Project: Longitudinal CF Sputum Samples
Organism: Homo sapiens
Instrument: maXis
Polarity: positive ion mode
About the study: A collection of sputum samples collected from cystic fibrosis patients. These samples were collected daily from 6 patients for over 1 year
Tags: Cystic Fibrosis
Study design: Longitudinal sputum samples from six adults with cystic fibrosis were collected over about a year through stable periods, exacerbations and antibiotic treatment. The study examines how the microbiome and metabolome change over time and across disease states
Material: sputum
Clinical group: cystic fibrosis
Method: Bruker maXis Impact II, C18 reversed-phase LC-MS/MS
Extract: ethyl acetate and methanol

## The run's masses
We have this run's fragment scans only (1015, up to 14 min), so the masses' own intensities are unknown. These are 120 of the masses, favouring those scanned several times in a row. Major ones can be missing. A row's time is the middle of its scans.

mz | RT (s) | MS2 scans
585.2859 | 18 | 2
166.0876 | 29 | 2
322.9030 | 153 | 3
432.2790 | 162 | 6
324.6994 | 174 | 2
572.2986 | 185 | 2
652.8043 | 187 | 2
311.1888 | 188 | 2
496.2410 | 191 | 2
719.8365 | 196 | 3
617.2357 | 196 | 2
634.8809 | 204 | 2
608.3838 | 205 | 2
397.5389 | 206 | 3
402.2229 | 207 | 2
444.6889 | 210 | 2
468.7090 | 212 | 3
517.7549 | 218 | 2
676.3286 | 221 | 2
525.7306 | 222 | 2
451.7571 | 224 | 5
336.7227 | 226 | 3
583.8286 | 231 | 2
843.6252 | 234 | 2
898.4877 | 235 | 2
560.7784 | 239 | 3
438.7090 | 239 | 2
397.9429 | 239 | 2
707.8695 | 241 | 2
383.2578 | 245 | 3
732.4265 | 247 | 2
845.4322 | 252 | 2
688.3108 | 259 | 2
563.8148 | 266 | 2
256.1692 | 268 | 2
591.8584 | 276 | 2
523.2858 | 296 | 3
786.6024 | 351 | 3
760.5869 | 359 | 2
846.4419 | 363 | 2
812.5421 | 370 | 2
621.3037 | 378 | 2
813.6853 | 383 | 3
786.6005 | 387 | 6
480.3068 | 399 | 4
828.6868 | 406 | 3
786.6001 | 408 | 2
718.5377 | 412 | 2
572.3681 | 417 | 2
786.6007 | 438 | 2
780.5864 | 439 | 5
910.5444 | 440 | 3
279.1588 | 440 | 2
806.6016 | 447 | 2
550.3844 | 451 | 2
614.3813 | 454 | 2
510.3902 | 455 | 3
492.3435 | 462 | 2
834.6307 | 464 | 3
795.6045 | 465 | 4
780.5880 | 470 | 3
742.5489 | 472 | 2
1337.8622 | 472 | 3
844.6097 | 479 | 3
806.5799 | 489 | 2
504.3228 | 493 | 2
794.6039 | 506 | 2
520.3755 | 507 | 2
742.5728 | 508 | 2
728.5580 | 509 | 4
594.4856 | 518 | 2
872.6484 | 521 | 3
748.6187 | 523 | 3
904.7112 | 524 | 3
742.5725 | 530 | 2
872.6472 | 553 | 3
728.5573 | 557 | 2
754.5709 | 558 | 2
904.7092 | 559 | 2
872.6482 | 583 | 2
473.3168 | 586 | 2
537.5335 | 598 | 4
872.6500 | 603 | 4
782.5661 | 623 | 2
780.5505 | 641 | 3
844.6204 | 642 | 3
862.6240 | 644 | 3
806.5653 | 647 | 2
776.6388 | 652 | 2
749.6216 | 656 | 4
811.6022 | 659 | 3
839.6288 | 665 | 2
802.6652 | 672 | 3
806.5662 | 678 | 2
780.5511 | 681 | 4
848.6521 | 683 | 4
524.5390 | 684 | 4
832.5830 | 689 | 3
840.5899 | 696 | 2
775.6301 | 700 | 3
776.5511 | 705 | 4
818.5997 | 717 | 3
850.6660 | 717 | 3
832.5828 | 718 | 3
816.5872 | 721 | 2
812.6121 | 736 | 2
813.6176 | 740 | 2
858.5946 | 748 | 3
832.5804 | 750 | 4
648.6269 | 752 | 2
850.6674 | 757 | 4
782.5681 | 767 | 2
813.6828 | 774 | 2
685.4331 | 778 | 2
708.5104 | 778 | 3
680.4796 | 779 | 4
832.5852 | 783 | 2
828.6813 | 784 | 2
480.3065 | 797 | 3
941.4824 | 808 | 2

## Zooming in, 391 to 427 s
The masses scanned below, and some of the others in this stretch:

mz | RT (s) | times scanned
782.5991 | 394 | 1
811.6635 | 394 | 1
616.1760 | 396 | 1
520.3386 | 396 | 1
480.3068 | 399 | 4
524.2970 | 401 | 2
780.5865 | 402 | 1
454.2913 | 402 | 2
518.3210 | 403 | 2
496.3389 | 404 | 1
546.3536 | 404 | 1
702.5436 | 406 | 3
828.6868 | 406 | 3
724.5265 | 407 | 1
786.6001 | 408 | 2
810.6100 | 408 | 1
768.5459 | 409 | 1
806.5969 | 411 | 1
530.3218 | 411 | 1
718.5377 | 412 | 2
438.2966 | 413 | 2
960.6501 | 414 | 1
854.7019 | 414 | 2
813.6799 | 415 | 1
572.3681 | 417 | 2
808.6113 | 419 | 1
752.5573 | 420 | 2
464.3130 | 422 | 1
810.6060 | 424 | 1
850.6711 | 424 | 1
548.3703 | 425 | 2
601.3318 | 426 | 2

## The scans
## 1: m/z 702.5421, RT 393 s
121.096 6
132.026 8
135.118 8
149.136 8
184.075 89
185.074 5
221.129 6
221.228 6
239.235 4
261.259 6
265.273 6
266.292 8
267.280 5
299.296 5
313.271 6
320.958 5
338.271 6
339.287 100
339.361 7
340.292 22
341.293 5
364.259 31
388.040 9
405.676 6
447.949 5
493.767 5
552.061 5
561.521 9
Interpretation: Ion formula C39H77NO7P+; adduct and structure open. Class: Glycerophospholipids.
Peak formulas, by exact mass: 561.521 C37H69O3+; 364.259 C18H39NO4P+; 339.361 C23H47O+; 339.287 C21H39O3+; 338.271 C20H36NO3+; 313.271 C19H37O3+; 299.296 C19H39O2+; 261.259 C19H33+; 239.235 C16H31O+; 221.129 C10H22O3P+

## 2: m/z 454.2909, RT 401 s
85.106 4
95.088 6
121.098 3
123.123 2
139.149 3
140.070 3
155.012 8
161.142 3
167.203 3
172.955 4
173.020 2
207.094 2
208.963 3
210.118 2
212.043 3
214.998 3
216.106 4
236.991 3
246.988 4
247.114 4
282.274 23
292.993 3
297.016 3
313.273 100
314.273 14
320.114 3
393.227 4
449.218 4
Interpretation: Level 3: LPE 16:0 | C21H44NO7P | [M+H]+.
Peak formulas, by exact mass: 313.273 C19H37O3+

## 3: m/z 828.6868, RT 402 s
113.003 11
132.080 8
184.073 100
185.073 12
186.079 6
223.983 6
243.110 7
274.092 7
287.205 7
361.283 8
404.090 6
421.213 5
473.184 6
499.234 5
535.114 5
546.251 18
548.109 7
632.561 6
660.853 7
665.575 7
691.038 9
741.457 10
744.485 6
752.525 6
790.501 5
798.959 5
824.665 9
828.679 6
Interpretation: ether phosphatidylcholine; PC O-40:2; C48H94NO7P; [M+H]+.
Peak formulas, by exact mass: 828.679 C48H95NO7P+ precursor; 632.561 C40H74NO4+; 361.283 C20H42O3P+; 132.080 C9H10N+

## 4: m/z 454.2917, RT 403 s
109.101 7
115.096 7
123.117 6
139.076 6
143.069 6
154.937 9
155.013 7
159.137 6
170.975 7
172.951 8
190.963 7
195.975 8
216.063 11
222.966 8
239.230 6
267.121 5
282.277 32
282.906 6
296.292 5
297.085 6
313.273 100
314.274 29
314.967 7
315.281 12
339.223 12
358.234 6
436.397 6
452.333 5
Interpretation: Fragments are those of a lysophosphatidylethanolamine. Mass fits LPE 16:0, C21H44NO7P, as [M+H]+.
Peak formulas, by exact mass: 358.234 C15H37NO6P+ (loss of C6H8O); 313.273 C19H37O3+; 296.292 C19H38NO+; 282.277 C18H36NO+; 216.063 C5H15NO6P+; 159.137 C9H19O2+; 154.937 CO7P+; 143.069 C7H11O3+; 139.076 C8H11O2+; 123.117 C9H15+; 109.101 C8H13+

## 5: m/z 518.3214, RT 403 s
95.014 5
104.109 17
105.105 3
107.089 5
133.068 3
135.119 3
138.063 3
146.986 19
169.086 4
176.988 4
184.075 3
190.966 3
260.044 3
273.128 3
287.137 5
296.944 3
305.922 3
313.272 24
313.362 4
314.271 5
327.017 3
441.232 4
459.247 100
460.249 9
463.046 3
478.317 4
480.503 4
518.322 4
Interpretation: [M+Na]+ of LPC 16:0, C24H50NO7P.
Peak formulas, by exact mass: 518.322 C24H50NNaO7P+ precursor; 459.247 C21H41NaO7P+ (loss of C3H9N); 314.271 C18H36NO3+; 313.272 C19H37O3+; 287.137 C12H25NaO4P+; 169.086 C9H13O3+

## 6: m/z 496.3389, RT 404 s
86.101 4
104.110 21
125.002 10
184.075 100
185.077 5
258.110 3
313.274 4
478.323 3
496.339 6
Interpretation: Elutes with scan 5, and together they fit one molecule, C24H50NO7P, as [M+Na]+ there and [M+H]+ here. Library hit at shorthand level: LPC 16:0 | C24H50NO7P | [M+H]+. The spectrum gives chain length, not branching or attachment site. Compound class: lysophosphatidylcholine.
Peak formulas, by exact mass: 496.339 C24H51NO7P+ precursor; 313.274 C19H37O3+

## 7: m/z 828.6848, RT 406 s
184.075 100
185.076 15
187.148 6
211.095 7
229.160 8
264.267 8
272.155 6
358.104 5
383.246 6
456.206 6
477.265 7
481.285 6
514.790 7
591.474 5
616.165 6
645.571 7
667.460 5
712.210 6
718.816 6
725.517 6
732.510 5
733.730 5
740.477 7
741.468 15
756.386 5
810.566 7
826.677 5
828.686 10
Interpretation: Level 3: PC O-40:2 | C48H94NO7P | [M+H]+.
Peak formulas, by exact mass: 828.686 C48H95NO7P+ precursor; 591.474 C33H68O6P+; 264.267 C18H34N+; 229.160 C16H21O+; 211.095 C11H15O4+; 187.148 C14H19+

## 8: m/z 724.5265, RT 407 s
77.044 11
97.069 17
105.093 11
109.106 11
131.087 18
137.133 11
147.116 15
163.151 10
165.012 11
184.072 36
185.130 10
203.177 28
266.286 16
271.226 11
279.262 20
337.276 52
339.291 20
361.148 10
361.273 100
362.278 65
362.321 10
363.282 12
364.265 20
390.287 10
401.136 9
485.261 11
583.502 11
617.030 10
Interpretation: Ion formula C39H76NNaO7P+; adduct and structure open. Class: Glycerophospholipids. This ion alone may not settle the call.
Peak formulas, by exact mass: 583.502 C37H68NaO3+; 485.261 C23H43NaO7P+; 364.265 C25H34NO+; 271.226 C16H31O3+; 147.116 C11H15+; 137.133 C10H17+; 131.087 C10H11+

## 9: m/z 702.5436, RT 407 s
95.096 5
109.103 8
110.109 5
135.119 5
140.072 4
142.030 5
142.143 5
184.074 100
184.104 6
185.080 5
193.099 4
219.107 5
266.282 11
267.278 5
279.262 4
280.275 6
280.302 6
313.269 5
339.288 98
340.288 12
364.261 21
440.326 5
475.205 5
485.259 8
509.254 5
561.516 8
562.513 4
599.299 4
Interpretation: Ion formula C39H77NO7P+; adduct and structure open. Class: Glycerophospholipids.
Peak formulas, by exact mass: 440.326 C25H47NO3P+; 339.288 C21H39O3+; 266.282 C18H36N+

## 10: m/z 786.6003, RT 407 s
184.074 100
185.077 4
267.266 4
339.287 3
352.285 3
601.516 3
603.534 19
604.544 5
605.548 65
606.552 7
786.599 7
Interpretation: Level 3: PC 36:2 | C44H84NO8P | [M+H]+.
Peak formulas, by exact mass: 786.599 C44H85NO8P+ precursor; 605.548 C39H73O4+; 603.534 C39H71O4+

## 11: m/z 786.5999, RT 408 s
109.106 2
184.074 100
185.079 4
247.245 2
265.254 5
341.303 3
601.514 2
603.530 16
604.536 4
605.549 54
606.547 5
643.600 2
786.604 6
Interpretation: Fragments are those of a phosphatidylcholine. Mass fits PC 36:2, C44H84NO8P, as [M+H]+.
Peak formulas, by exact mass: 786.604 C44H85NO8P+ precursor; 606.547 C38H72NO4+; 605.549 C39H73O4+; 265.254 C18H33O+

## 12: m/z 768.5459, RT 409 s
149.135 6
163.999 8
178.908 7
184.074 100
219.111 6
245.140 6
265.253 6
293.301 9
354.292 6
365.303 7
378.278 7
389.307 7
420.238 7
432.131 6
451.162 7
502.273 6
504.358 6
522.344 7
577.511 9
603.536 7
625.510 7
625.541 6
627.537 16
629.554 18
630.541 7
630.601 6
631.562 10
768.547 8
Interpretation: Best ion formula, uncertain: C43H79NO8P+.
Peak formulas, by exact mass: 768.547 C43H79NO8P+ precursor; 631.562 C41H75O4+; 629.554 C41H73O4+; 627.537 C41H71O4+; 603.536 C39H71O4+; 504.358 C30H51NO3P+; 365.303 C23H41O3+; 265.253 C18H33O+

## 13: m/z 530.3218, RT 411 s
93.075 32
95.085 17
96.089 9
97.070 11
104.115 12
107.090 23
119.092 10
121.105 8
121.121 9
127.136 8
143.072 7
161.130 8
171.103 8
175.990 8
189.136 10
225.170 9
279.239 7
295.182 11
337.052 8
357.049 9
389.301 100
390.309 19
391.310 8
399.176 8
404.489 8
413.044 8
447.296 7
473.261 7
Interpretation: Level 3: LPE 22:4 | C27H48NO7P | [M+H]+.
Peak formulas, by exact mass: 473.261 C24H42O7P+ (loss of C3H7N); 390.309 C21H45NO3P+; 389.301 C25H41O3+; 95.085 C7H11+

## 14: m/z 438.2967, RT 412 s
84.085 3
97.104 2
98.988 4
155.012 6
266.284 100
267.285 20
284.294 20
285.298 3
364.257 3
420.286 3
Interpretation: Lipid LPE O-16:1 (C21H44NO6P, [M+H]+), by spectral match. Class: ether lysophosphatidylethanolamine.
Peak formulas, by exact mass: 420.286 C21H43NO5P+ (loss of H2O); 364.257 C18H39NO4P+ (loss of C3H6O2); 284.294 C18H38NO+; 266.284 C18H36N+

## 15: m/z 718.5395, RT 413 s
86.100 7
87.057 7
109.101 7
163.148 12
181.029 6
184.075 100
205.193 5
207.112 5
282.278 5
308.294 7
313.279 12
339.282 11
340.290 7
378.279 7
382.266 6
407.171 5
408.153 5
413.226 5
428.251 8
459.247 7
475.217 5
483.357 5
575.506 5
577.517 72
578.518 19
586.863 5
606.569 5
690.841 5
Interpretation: Ion formula C39H77NO8P+; adduct and structure open. Class: Glycerophospholipids.
Peak formulas, by exact mass: 577.517 C37H69O4+; 575.506 C37H67O4+; 483.357 C28H52O4P+; 413.226 C18H38O8P+; 308.294 C20H38NO+; 282.278 C18H36NO+; 205.193 C15H25+; 163.148 C12H19+; 109.101 C8H13+

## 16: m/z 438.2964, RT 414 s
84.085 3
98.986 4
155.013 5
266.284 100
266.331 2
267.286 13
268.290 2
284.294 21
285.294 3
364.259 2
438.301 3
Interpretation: Lipid LPE O-16:1 (C21H44NO6P, [M+H]+), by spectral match. Belongs to ether lysophosphatidylethanolamine.
Peak formulas, by exact mass: 438.301 C21H45NO6P+ precursor; 364.259 C18H39NO4P+ (loss of C3H6O2); 284.294 C18H38NO+; 266.284 C18H36N+

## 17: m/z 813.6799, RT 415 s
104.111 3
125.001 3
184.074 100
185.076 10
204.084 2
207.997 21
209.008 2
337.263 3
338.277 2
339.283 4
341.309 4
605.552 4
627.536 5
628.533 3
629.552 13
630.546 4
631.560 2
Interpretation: Fragments are those of a sphingomyelin. Mass fits SM 42:2;O2, C47H93N2O6P, as [M+H]+.

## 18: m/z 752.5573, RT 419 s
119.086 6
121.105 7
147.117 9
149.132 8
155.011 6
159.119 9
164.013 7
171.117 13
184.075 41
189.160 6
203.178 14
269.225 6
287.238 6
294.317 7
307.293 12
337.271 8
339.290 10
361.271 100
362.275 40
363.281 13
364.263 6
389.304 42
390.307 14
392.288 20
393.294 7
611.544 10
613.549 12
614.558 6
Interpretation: Ion formula C43H79NO7P+; adduct and structure open. Class: Glycerophospholipids.
Peak formulas, by exact mass: 611.544 C41H71O3+; 392.288 C20H43NO4P+; 389.304 C25H41O3+; 361.271 C23H37O3+; 339.290 C21H39O3+; 337.271 C21H37O3+; 294.317 C20H40N+; 287.238 C20H31O+; 269.225 C20H29+; 203.178 C15H23+; 171.117 C13H15+; 149.132 C11H17+; 147.117 C11H15+; 119.086 C9H11+

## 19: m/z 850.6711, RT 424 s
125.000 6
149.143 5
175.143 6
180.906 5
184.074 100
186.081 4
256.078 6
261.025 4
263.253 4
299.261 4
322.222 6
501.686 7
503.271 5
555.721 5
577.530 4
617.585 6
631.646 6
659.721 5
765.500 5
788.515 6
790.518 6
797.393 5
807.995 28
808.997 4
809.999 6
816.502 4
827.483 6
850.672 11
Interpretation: Lipid: PC O-42:5 (C50H92NO7P, [M+H]+). Only the total of carbons and double bonds is known.
Peak formulas, by exact mass: 850.672 C50H93NO7P+ precursor; 617.585 C41H77O3+; 125.000 C2H6O4P+

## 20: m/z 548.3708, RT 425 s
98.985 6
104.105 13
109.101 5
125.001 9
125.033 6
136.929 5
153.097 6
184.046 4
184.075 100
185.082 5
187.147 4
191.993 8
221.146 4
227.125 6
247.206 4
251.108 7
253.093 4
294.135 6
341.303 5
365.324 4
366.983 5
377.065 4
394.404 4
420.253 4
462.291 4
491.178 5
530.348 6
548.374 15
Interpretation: Lipid: LPC 20:2 (C28H54NO7P, [M+H]+). The chain is known only by its carbons and double bonds.
Peak formulas, by exact mass: 548.374 C28H55NO7P+ precursor; 420.253 C20H39NO6P+; 341.303 C21H41O3+; 251.108 C17H15O2+; 247.206 C17H27O+; 187.147 C14H19+; 185.082 C9H13O4+; 109.101 C8H13+; 104.105 C5H14NO+; 98.985 H4O4P+

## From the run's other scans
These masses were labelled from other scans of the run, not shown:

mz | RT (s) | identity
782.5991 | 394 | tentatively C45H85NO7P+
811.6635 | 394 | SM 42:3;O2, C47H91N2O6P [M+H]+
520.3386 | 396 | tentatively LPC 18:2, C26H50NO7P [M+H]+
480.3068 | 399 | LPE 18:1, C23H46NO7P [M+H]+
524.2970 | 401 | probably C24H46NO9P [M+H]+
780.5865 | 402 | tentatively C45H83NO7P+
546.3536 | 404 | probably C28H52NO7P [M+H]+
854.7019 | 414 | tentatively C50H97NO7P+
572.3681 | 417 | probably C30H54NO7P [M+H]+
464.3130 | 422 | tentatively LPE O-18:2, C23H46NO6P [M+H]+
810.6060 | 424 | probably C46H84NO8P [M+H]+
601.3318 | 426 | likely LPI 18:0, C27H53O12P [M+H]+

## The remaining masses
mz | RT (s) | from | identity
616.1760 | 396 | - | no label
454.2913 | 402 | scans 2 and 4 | LPE 16:0, C21H44NO7P [M+H]+
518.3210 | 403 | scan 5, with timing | probably [M+Na]+ of the molecule that gives 496.3389 (putatively LPC 16:0)
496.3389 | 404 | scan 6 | putatively LPC 16:0, C24H50NO7P [M+H]+
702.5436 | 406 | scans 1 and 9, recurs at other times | C39H77NO7P+ (perhaps background, or a peak's tail)
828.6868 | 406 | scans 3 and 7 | PC O-40:2, C48H94NO7P [M+H]+
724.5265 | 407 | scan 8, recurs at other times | probably C39H76NNaO7P+ (perhaps background, or a peak's tail)
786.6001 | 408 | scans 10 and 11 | PC 36:2, C44H84NO8P [M+H]+
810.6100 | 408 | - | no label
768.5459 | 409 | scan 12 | tentatively C43H79NO8P+
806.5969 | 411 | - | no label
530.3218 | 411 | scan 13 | LPE 22:4, C27H48NO7P [M+H]+
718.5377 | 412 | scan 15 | C39H77NO8P+
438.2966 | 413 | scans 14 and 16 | putatively LPE O-16:1, C21H44NO6P [M+H]+
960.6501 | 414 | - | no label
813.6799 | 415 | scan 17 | SM 42:2;O2, C47H93N2O6P [M+H]+
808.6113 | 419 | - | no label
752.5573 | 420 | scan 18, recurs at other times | C43H79NO7P+ (perhaps background, or a peak's tail)
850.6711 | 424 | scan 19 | PC O-42:5, C50H92NO7P [M+H]+
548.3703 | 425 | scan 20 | LPC 20:2, C28H54NO7P [M+H]+

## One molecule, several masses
- At 404 s, 2 masses probably come from one molecule, putatively LPC 16:0 (C24H50NO7P): 496.3389 [M+H]+ and 518.3210 [M+Na]+.